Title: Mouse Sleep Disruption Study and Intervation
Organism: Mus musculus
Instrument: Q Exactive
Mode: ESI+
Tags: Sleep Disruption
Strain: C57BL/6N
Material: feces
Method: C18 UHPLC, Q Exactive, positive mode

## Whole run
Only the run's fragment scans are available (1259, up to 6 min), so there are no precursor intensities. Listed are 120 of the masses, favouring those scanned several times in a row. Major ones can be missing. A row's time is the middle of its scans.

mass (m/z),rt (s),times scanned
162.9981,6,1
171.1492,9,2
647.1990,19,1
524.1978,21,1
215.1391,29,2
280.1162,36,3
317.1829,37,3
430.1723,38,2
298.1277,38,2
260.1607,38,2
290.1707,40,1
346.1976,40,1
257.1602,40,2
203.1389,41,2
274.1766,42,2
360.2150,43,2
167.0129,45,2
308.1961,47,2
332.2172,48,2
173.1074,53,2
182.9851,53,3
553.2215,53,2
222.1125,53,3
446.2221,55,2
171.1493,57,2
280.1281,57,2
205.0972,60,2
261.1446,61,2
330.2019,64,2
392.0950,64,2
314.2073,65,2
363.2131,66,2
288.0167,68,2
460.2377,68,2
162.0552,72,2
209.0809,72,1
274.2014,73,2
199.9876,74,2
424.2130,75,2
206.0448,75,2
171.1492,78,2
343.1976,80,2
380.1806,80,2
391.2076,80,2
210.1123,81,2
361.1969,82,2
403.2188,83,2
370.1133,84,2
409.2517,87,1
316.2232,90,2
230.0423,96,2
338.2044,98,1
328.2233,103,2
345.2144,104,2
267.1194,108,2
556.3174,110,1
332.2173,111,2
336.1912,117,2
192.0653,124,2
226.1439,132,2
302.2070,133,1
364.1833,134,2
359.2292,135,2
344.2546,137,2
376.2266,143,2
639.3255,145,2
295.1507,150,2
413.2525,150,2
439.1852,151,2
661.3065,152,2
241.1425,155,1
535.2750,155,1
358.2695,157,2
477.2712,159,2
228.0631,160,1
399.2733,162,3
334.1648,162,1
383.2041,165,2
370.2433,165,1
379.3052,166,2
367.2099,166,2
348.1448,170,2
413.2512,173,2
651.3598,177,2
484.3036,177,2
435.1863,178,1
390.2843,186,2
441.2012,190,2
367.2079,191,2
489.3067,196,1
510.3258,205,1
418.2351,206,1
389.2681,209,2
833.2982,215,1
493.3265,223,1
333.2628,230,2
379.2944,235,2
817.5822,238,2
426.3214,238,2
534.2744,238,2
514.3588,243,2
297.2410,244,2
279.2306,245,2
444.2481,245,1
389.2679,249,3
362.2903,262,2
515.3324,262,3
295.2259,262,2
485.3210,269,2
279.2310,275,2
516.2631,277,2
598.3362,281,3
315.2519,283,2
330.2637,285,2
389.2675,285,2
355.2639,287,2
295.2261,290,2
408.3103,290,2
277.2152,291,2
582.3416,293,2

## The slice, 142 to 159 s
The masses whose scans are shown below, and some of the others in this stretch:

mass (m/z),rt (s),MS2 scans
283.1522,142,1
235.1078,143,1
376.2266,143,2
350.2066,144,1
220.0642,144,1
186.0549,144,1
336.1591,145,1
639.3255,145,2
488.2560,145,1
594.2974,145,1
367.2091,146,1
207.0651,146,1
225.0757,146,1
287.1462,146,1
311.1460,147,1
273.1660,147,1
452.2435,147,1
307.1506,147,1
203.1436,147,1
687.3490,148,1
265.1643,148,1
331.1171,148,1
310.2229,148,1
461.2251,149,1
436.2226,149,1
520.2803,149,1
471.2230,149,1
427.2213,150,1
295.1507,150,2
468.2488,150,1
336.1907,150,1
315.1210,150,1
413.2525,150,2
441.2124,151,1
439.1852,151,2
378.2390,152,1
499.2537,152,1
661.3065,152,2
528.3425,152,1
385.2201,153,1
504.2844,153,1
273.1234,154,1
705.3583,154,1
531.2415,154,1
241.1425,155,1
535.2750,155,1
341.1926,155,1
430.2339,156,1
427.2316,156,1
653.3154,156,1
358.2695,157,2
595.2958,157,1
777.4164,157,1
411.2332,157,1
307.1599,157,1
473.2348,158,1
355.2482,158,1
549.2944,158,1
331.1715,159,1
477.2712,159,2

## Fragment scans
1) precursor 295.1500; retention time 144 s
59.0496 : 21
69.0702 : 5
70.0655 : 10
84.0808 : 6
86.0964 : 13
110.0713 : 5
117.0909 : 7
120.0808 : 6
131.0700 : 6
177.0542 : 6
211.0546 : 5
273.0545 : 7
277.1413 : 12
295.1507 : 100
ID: Ion formula probably C11H23N2O7+. This spectrum alone may not be enough to confirm it. Estimated probability 0.70.
Peak formulas, by exact mass:
- 59.0496 C3H7O+
- 69.0702 C5H9+
- 70.0655 C4H8N+
- 84.0808 C5H10N+
- 86.0964 C5H12N+
- 117.0909 C6H13O2+
- 120.0808 C8H10N+
- 131.0700 C6H11O3+
- 177.0542 C10H9O3+
- 295.1507 precursor

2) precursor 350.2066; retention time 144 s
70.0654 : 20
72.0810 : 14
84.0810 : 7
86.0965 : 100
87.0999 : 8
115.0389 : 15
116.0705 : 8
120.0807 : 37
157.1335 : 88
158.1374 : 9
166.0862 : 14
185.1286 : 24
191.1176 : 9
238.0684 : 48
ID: Likely formula C18H27N3O4 ([M+H]+, ion C18H28N3O4+). Estimated probability 0.97.
Possible structures for C18H27N3O4 [M+H]+ (probability):
- Ala-Ile-Phe, CCC(C)C(NC(=O)C(C)N)C(=O)NC(Cc1ccccc1)C(=O)O: 8%
- Leu-Ala-Phe, CC(C)CC(N)C(=O)NC(C)C(=O)NC(Cc1ccccc1)C(=O)O: 5%
- something else: 87%
Peak formulas, by exact mass:
- 70.0654 C4H8N+
- 72.0810 C4H10N+
- 84.0810 C5H10N+
- 86.0965 C5H12N+
- 115.0389 C5H7O3+
- 116.0705 C5H10NO2+
- 120.0807 C8H10N+
- 157.1335 C8H17N2O+
- 166.0862 C9H12NO2+
- 185.1286 C9H17N2O2+
- 191.1176 C11H15N2O+

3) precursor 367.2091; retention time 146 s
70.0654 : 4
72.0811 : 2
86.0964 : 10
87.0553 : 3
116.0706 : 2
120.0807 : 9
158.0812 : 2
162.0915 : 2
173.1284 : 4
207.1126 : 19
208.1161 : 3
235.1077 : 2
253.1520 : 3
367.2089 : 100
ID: Formula candidates: C16H27N6O4+ 0.47. Fragments with one fitting formula: 120.0807 C8H10N+, 116.0706 C5H10NO2+, 87.0553 C3H7N2O+, 86.0964 C5H12N+, 72.0811 C4H10N+, 70.0654 C4H8N+.

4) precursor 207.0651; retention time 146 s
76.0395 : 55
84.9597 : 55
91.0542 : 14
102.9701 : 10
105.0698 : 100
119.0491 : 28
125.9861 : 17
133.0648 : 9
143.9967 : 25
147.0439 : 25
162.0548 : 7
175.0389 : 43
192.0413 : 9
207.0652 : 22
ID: Likely Sinapic acid, COc1cc(C=CC(=O)O)cc(OC)c1O or a close isomer (C11H12O5, [M+H-H2O]+). Estimated probability 0.74.
Possible structures for C11H12O5 [M+H-H2O]+ (probability):
- Sinapic acid, COc1cc(C=CC(=O)O)cc(OC)c1O: 34%
- something else: 66%
Peak formulas, by exact mass:
- 91.0542 C7H7+
- 105.0698 C8H9+
- 119.0491 C8H7O+ (loss of C3H4O3)
- 133.0648 C9H9O+ (loss of C2H2O3)
- 147.0439 C9H7O2+ (loss of C2H4O2)
- 175.0389 C10H7O3+ (loss of CH4O)
- 207.0652 precursor

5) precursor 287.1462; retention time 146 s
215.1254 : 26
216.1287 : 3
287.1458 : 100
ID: Likely formula C12H24O6 ([M+Na]+, ion C12H24NaO6+). Estimated probability 0.76.
Possible structures for C12H24O6 [M+Na]+ (probability):
- 3-[2-[2-(2-propoxyethoxy)ethoxy]ethoxy]propanoic acid, CCCOCCOCCOCCOCCC(=O)O: 41%
- CC(O)COC(C)COC(C)COC(C)C(=O)O (in silico): 4%
- something else: 55%
Peak formulas, by exact mass:
- 215.1254 C9H20NaO4+ (loss of C3H4O2)
- 287.1458 precursor

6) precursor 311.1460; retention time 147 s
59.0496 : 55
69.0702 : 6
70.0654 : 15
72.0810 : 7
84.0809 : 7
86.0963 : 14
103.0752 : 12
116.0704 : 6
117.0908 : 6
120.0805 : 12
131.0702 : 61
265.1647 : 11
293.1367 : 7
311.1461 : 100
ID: Formula candidates: C11H23N2O8+ 0.21. Precursor loses H2O to 293.1367. Fragments with one fitting formula: 120.0805 C8H10N+, 116.0704 C5H10NO2+, 86.0963 C5H12N+, 84.0809 C5H10N+, 72.0810 C4H10N+, 70.0654 C4H8N+, 69.0702 C5H9+, 59.0496 C3H7O+.

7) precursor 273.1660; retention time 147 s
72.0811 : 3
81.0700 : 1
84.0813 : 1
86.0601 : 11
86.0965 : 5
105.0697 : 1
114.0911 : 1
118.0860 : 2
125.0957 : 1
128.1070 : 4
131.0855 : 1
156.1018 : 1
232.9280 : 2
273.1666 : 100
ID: Reads as inorganic or metal-containing ion. A better scan would help confirm this. Estimated probability 0.76.

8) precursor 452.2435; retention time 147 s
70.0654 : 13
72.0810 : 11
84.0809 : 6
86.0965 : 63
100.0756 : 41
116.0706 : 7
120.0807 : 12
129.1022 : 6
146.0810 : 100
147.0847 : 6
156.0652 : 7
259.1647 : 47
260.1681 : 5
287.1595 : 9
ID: Fragments with one fitting formula: 146.0810 C6H12NO3+, 120.0807 C8H10N+, 116.0706 C5H10NO2+, 86.0965 C5H12N+, 84.0809 C5H10N+, 72.0810 C4H10N+, 70.0654 C4H8N+.

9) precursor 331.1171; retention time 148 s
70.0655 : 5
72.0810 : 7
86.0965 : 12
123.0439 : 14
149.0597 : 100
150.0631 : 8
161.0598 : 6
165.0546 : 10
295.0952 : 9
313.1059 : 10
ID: Formula candidates: C10H25N2O6P2+ 0.11. Fragments with one fitting formula: 86.0965 C5H12N+, 72.0810 C4H10N+, 70.0655 C4H8N+.

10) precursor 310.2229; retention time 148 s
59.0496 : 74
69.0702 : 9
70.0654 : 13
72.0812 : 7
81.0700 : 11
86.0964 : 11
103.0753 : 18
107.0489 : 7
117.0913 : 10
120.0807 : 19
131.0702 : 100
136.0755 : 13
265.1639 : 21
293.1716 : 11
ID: Ion formula probably C14H32NO6+. This spectrum alone may not be enough to confirm it. Estimated probability 0.68.
Peak formulas, by exact mass:
- 59.0496 C3H7O+
- 69.0702 C5H9+
- 81.0700 C6H9+
- 103.0753 C5H11O2+
- 107.0489 C7H7O+
- 117.0913 C6H13O2+
- 131.0702 C6H11O3+
- 265.1639 C12H25O6+ (loss of C2H7N)

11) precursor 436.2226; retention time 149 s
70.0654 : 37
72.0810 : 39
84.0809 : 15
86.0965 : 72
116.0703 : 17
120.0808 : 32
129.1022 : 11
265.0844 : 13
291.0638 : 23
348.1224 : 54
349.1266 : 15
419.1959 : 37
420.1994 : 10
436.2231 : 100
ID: Likely formula C25H29N3O4 ([M+H]+, ion C25H30N3O4+). Estimated probability 0.89.
Possible structures for C25H29N3O4 [M+H]+ (probability):
- Cadabicine, O=C1C=Cc2ccc(O)c(c2)Oc2ccc(cc2)C=CC(=O)NCCCNCCCCN1: 22%
- O=C1C=Cc2ccc(cc2)Oc2cc(ccc2O)C=CC(=O)NCCCNCCCCN1 (in silico): 6%
- something else: 72%
Peak formulas, by exact mass:
- 70.0654 C4H8N+
- 72.0810 C4H10N+
- 84.0809 C5H10N+
- 86.0965 C5H12N+
- 116.0703 C5H10NO2+
- 120.0808 C8H10N+
- 129.1022 C6H13N2O+
- 348.1224 C21H18NO4+ (loss of C4H12N2)
- 419.1959 C25H27N2O4+ (loss of NH3)
- 436.2231 precursor

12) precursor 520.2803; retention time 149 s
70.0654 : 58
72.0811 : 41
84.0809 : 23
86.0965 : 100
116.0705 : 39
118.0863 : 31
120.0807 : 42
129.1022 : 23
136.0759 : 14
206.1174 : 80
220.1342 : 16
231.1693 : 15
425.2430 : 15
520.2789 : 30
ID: Likely formula C22H41N5O7S ([M+H]+, ion C22H42N5O7S+). A better scan would help confirm this. Estimated probability 0.87.
Peak formulas, by exact mass:
- 70.0654 C4H8N+
- 72.0811 C4H10N+
- 84.0809 C5H10N+
- 86.0965 C5H12N+
- 116.0705 C5H10NO2+
- 118.0863 C5H12NO2+
- 120.0807 C8H10N+
- 129.1022 C6H13N2O+
- 136.0759 C8H10NO+
- 206.1174 C12H16NO2+
- 220.1342 C13H18NO2+
- 231.1693 C11H23N2O3+
- 425.2430 C17H37N4O6S+ (loss of C5H5NO)
- 520.2789 precursor

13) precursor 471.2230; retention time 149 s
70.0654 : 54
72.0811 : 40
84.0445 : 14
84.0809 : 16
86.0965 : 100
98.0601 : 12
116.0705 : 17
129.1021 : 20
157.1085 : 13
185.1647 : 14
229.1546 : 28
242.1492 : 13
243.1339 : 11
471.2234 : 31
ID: Fragments with one fitting formula: 116.0705 C5H10NO2+, 86.0965 C5H12N+, 84.0809 C5H10N+, 84.0445 C4H6NO+, 72.0811 C4H10N+, 70.0654 C4H8N+.

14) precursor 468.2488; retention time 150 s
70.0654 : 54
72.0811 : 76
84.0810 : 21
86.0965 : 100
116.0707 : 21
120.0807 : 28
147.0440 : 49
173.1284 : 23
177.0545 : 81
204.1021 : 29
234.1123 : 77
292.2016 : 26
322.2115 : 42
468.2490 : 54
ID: Tentatively COc1cc(C=CC(=O)N(CCCCN)CCCNC(=O)C=Cc2ccc(O)cc2)ccc1O or a related isomer (C26H33N3O5, [M+H]+). Estimated probability 0.52.
Possible structures for C26H33N3O5 [M+H]+ (probability):
- COc1cc(C=CC(=O)N(CCCCN)CCCNC(=O)C=Cc2ccc(O)cc2)ccc1O: 8%
- COc1cc(C=CC(=O)NCCCCNCCCNC(=O)C=Cc2ccc(O)cc2)ccc1O: 7%
- COc1cc(C=CC(=O)NCCCN(CCCCN)C(=O)C=Cc2ccc(O)cc2)ccc1O: 6%
- COc1cc(C=CC(=O)NCCCNCCCCNC(=O)C=Cc2ccc(O)cc2)ccc1O: 6%
- something else: 73%
Peak formulas, by exact mass:
- 70.0654 C4H8N+
- 72.0811 C4H10N+
- 84.0810 C5H10N+
- 86.0965 C5H12N+
- 116.0707 C5H10NO2+
- 120.0807 C8H10N+
- 147.0440 C9H7O2+
- 173.1284 C8H17N2O2+
- 177.0545 C10H9O3+
- 204.1021 C12H14NO2+
- 234.1123 C13H16NO3+
- 292.2016 C16H26N3O2+
- 322.2115 C17H28N3O3+
- 468.2490 precursor

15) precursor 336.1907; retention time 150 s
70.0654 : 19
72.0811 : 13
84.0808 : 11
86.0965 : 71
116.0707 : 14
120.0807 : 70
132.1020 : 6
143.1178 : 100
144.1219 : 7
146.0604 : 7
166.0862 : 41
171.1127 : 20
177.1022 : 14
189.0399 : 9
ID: Tentatively Gly-Leu-Phe, CC(C)CC(NC(=O)CN)C(=O)NC(Cc1ccccc1)C(=O)O or a related isomer (C17H25N3O4, [M+H]+). Estimated probability 0.51.
Possible structures for C17H25N3O4 [M+H]+ (probability):
- Gly-Leu-Phe, CC(C)CC(NC(=O)CN)C(=O)NC(Cc1ccccc1)C(=O)O: 29%
- Gly-Phe-Leu, CC(C)CC(NC(=O)C(Cc1ccccc1)NC(=O)CN)C(=O)O: 5%
- Gly-Phe-Ile, CCC(C)C(NC(=O)C(Cc1ccccc1)NC(=O)CN)C(=O)O: 5%
- Gly-Ile-Phe, CCC(C)C(NC(=O)CN)C(=O)NC(Cc1ccccc1)C(=O)O: 5%
- something else: 56%
Peak formulas, by exact mass:
- 70.0654 C4H8N+
- 72.0811 C4H10N+
- 84.0808 C5H10N+
- 86.0965 C5H12N+
- 116.0707 C5H10NO2+
- 120.0807 C8H10N+
- 132.1020 C6H14NO2+
- 143.1178 C7H15N2O+
- 146.0604 C9H8NO+
- 166.0862 C9H12NO2+
- 171.1127 C8H15N2O2+
- 177.1022 C10H13N2O+

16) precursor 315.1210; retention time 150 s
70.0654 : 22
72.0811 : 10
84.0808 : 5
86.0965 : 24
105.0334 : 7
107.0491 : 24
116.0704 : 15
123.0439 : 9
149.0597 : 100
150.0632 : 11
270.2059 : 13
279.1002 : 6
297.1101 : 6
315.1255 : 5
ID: Fragments with one fitting formula: 116.0704 C5H10NO2+, 86.0965 C5H12N+, 84.0808 C5H10N+, 72.0811 C4H10N+, 70.0654 C4H8N+.

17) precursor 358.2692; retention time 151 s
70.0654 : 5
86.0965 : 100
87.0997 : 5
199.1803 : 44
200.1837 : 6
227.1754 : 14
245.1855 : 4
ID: Likely formula C18H35N3O4 ([M+H]+, ion C18H36N3O4+). Estimated probability 0.98.
Possible structures for C18H35N3O4 [M+H]+ (probability):
- Leu-leu-leu, CC(C)CC(N)C(=O)NC(CC(C)C)C(=O)NC(CC(C)C)C(=O)O: 15%
- Ile-Ile-Ile, CCC(C)C(N)C(=O)NC(C(=O)NC(C(=O)O)C(C)CC)C(C)CC: 4%
- something else: 81%
Peak formulas, by exact mass:
- 70.0654 C4H8N+
- 86.0965 C5H12N+
- 199.1803 C11H23N2O+
- 227.1754 C12H23N2O2+
- 245.1855 C12H25N2O3+

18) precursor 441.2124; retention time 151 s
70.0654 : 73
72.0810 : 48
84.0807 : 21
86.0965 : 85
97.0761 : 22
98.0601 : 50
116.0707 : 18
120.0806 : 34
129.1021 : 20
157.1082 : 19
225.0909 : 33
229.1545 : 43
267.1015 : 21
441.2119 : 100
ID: Tentatively Phe-Gln-Phe, NC(=O)CCC(NC(=O)C(N)Cc1ccccc1)C(=O)NC(Cc1ccccc1)C(=O)O or a related isomer (C23H28N4O5, [M+H]+). A better scan would help confirm this. Estimated probability 0.61.
Peak formulas, by exact mass:
- 70.0654 C4H8N+
- 72.0810 C4H10N+
- 84.0807 C5H10N+
- 86.0965 C5H12N+
- 97.0761 C5H9N2+
- 98.0601 C5H8NO+
- 116.0707 C5H10NO2+
- 120.0806 C8H10N+
- 129.1021 C6H13N2O+
- 157.1082 C6H13N4O+
- 225.0909 C15H13O2+
- 229.1545 C11H21N2O3+
- 267.1015 C17H15O3+
- 441.2119 precursor

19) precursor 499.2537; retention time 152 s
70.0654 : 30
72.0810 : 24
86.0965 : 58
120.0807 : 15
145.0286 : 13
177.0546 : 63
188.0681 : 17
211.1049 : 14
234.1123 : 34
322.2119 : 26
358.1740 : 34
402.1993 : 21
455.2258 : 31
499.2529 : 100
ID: Ion formula probably C24H36N4NaO6+. A better scan would help confirm this. Estimated probability 0.73.
Peak formulas, by exact mass:
- 70.0654 C4H8N+
- 72.0810 C4H10N+
- 86.0965 C5H12N+
- 120.0807 C8H10N+
- 145.0286 C9H5O2+
- 177.0546 C10H9O3+
- 188.0681 C9H11NNaO2+
- 234.1123 C13H16NO3+
- 402.1993 C19H29N3NaO5+ (loss of C5H7NO)
- 499.2529 precursor

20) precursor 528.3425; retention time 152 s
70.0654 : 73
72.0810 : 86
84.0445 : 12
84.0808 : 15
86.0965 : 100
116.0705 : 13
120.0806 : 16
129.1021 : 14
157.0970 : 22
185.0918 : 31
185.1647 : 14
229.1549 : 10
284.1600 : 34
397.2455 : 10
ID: Ion formula probably C25H46N5O7+. Estimated probability 0.52.
Peak formulas, by exact mass:
- 70.0654 C4H8N+
- 72.0810 C4H10N+
- 84.0445 C4H6NO+
- 84.0808 C5H10N+
- 86.0965 C5H12N+
- 116.0705 C5H10NO2+
- 120.0806 C8H10N+
- 129.1021 C6H13N2O+
- 157.0970 C7H13N2O2+
- 185.0918 C8H13N2O3+
- 185.1647 C10H21N2O+
- 229.1549 C11H21N2O3+
- 284.1600 C13H22N3O4+
- 397.2455 C19H33N4O5+

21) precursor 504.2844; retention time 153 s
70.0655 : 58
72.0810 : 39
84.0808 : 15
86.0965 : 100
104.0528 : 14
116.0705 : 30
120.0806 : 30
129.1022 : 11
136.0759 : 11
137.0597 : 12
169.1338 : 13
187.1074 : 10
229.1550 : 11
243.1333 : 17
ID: Ion formula probably C25H38N5O6+. Estimated probability 0.69.
Peak formulas, by exact mass:
- 70.0655 C4H8N+
- 72.0810 C4H10N+
- 84.0808 C5H10N+
- 86.0965 C5H12N+
- 116.0705 C5H10NO2+
- 120.0806 C8H10N+
- 129.1022 C6H13N2O+
- 136.0759 C8H10NO+
- 137.0597 C8H9O2+
- 169.1338 C9H17N2O+
- 187.1074 C8H15N2O3+
- 229.1550 C11H21N2O3+
- 243.1333 C11H19N2O4+

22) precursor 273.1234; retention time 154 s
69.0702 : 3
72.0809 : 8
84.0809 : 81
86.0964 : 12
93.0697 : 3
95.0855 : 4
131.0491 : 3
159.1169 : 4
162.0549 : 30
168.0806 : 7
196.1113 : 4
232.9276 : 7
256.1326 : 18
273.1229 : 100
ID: Ion formula probably C15H17N2O3+. Estimated probability 0.73.
Peak formulas, by exact mass:
- 69.0702 C5H9+
- 72.0809 C4H10N+
- 84.0809 C5H10N+
- 86.0964 C5H12N+
- 93.0697 C7H9+
- 95.0855 C7H11+
- 131.0491 C9H7O+
- 159.1169 C12H15+
- 162.0549 C9H8NO2+
- 168.0806 C12H10N+
- 196.1113 C14H14N+ (loss of CH3NO3)
- 273.1229 precursor

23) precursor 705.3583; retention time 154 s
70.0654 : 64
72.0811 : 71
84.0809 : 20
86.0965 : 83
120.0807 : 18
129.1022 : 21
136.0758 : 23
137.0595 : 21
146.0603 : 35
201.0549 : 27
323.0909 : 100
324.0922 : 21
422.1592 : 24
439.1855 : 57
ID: Fragments with one fitting formula: 120.0807 C8H10N+, 86.0965 C5H12N+, 84.0809 C5H10N+, 72.0811 C4H10N+, 70.0654 C4H8N+.

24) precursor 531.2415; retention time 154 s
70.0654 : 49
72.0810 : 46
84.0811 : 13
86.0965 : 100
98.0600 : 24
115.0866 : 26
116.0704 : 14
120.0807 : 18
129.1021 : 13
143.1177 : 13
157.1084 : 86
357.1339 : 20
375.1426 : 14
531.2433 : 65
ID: Ion formula probably C26H35N4O8+. Estimated probability 0.50.
Peak formulas, by exact mass:
- 70.0654 C4H8N+
- 72.0810 C4H10N+
- 84.0811 C5H10N+
- 86.0965 C5H12N+
- 98.0600 C5H8NO+
- 115.0866 C5H11N2O+
- 116.0704 C5H10NO2+
- 120.0807 C8H10N+
- 129.1021 C6H13N2O+
- 143.1177 C7H15N2O+
- 157.1084 C6H13N4O+
- 357.1339 C20H21O6+
- 375.1426 C20H23O7+
- 531.2433 precursor

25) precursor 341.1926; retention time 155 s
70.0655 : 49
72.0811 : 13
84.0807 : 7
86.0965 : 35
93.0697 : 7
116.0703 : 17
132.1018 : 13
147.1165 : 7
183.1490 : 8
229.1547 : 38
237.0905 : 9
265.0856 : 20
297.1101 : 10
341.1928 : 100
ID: Formula candidates: C13H29N2O8+ 0.47. Fragments with one fitting formula: 147.1165 C11H15+, 116.0703 C5H10NO2+, 93.0697 C7H9+, 86.0965 C5H12N+, 84.0807 C5H10N+, 72.0811 C4H10N+, 70.0655 C4H8N+.

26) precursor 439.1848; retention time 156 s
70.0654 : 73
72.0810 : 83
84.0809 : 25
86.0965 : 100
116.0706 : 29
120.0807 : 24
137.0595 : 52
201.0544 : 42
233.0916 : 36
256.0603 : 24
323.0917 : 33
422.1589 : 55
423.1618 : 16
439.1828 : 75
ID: Formula candidates: C24H27N2O6+ 0.49; C16H31N4O8S+ 0.35; C22H28N2NaO6+ 0.08. Precursor loses NH3 to 422.1589. Fragments with one fitting formula: 120.0807 C8H10N+, 116.0706 C5H10NO2+, 86.0965 C5H12N+, 84.0809 C5H10N+, 72.0810 C4H10N+, 70.0654 C4H8N+.

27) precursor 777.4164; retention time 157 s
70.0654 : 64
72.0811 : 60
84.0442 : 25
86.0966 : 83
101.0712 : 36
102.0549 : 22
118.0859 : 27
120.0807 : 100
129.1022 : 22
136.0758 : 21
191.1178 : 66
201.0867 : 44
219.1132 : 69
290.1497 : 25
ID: Likely formula C36H56N8O11 ([M+H]+, ion C36H57N8O11+). Estimated probability 0.74.
Peak formulas, by exact mass:
- 70.0654 C4H8N+
- 72.0811 C4H10N+
- 84.0442 C4H6NO+
- 86.0966 C5H12N+
- 101.0712 C4H9N2O+
- 102.0549 C4H8NO2+
- 118.0859 C5H12NO2+
- 120.0807 C8H10N+
- 129.1022 C6H13N2O+
- 136.0758 C8H10NO+
- 191.1178 C11H15N2O+
- 201.0867 C8H13N2O4+
- 219.1132 C12H15N2O2+
- 290.1497 C15H20N3O3+

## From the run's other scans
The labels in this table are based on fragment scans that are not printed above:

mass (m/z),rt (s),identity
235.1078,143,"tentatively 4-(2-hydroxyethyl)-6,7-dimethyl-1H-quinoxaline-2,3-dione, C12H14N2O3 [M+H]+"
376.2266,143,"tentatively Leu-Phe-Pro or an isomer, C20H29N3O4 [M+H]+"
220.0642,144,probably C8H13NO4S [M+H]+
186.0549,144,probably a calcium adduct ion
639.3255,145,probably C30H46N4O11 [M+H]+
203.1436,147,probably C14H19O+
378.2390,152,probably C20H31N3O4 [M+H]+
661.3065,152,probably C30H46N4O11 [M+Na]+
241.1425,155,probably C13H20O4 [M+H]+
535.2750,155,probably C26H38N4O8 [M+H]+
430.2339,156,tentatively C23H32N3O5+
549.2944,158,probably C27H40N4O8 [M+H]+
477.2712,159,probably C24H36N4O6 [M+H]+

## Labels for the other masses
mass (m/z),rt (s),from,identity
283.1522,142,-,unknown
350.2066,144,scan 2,probably C18H27N3O4 [M+H]+
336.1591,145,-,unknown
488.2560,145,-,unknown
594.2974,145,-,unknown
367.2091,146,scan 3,unknown
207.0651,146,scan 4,"likely Sinapic acid or an isomer, C11H12O5 [M+H-H2O]+"
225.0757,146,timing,probably [M+H]+ of the molecule that gives 207.0651 (likely Sinapic acid or an isomer)
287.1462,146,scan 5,probably C12H24O6 [M+Na]+
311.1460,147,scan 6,unknown
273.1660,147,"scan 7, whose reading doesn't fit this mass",unknown
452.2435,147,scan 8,unknown
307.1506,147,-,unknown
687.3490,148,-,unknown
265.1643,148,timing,probably [M+H]+ of the molecule that gives 287.1462 (C12H24O6)
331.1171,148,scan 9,unknown
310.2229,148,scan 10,tentatively C14H32NO6+
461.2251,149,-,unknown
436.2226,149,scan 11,probably C25H29N3O4 [M+H]+
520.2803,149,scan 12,probably C22H41N5O7S [M+H]+
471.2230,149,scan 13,unknown
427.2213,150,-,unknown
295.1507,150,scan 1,tentatively C11H23N2O7+
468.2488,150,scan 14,"tentatively COc1cc(C=CC(=O)N(CCCCN)CCCNC(=O)C=Cc2ccc(O)cc2)ccc1O or an isomer, C26H33N3O5 [M+H]+"
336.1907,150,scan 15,"tentatively Gly-Leu-Phe or an isomer, C17H25N3O4 [M+H]+"
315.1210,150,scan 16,unknown
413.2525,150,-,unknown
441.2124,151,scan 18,"tentatively Phe-Gln-Phe or an isomer, C23H28N4O5 [M+H]+"
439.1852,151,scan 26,unknown
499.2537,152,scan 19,tentatively C24H36N4NaO6+
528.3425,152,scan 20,tentatively C25H46N5O7+
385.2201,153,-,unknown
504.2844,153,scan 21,tentatively C25H38N5O6+
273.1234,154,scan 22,tentatively C15H17N2O3+
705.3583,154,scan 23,unknown
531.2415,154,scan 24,tentatively C26H35N4O8+
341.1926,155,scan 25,unknown
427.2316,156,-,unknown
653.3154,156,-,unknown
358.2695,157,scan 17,probably C18H35N3O4 [M+H]+
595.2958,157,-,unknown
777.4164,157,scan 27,probably C36H56N8O11 [M+H]+
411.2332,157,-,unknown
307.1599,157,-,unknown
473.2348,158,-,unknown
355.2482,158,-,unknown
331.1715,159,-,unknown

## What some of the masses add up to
- At 146 s, 2 masses probably come from one molecule, likely Sinapic acid or an isomer (C11H12O5): 207.0651 [M+H-H2O]+ and 225.0757 [M+H]+.
- At 146 s, 2 masses probably come from one molecule, C12H24O6: 287.1462 [M+Na]+ and 265.1643 [M+H]+.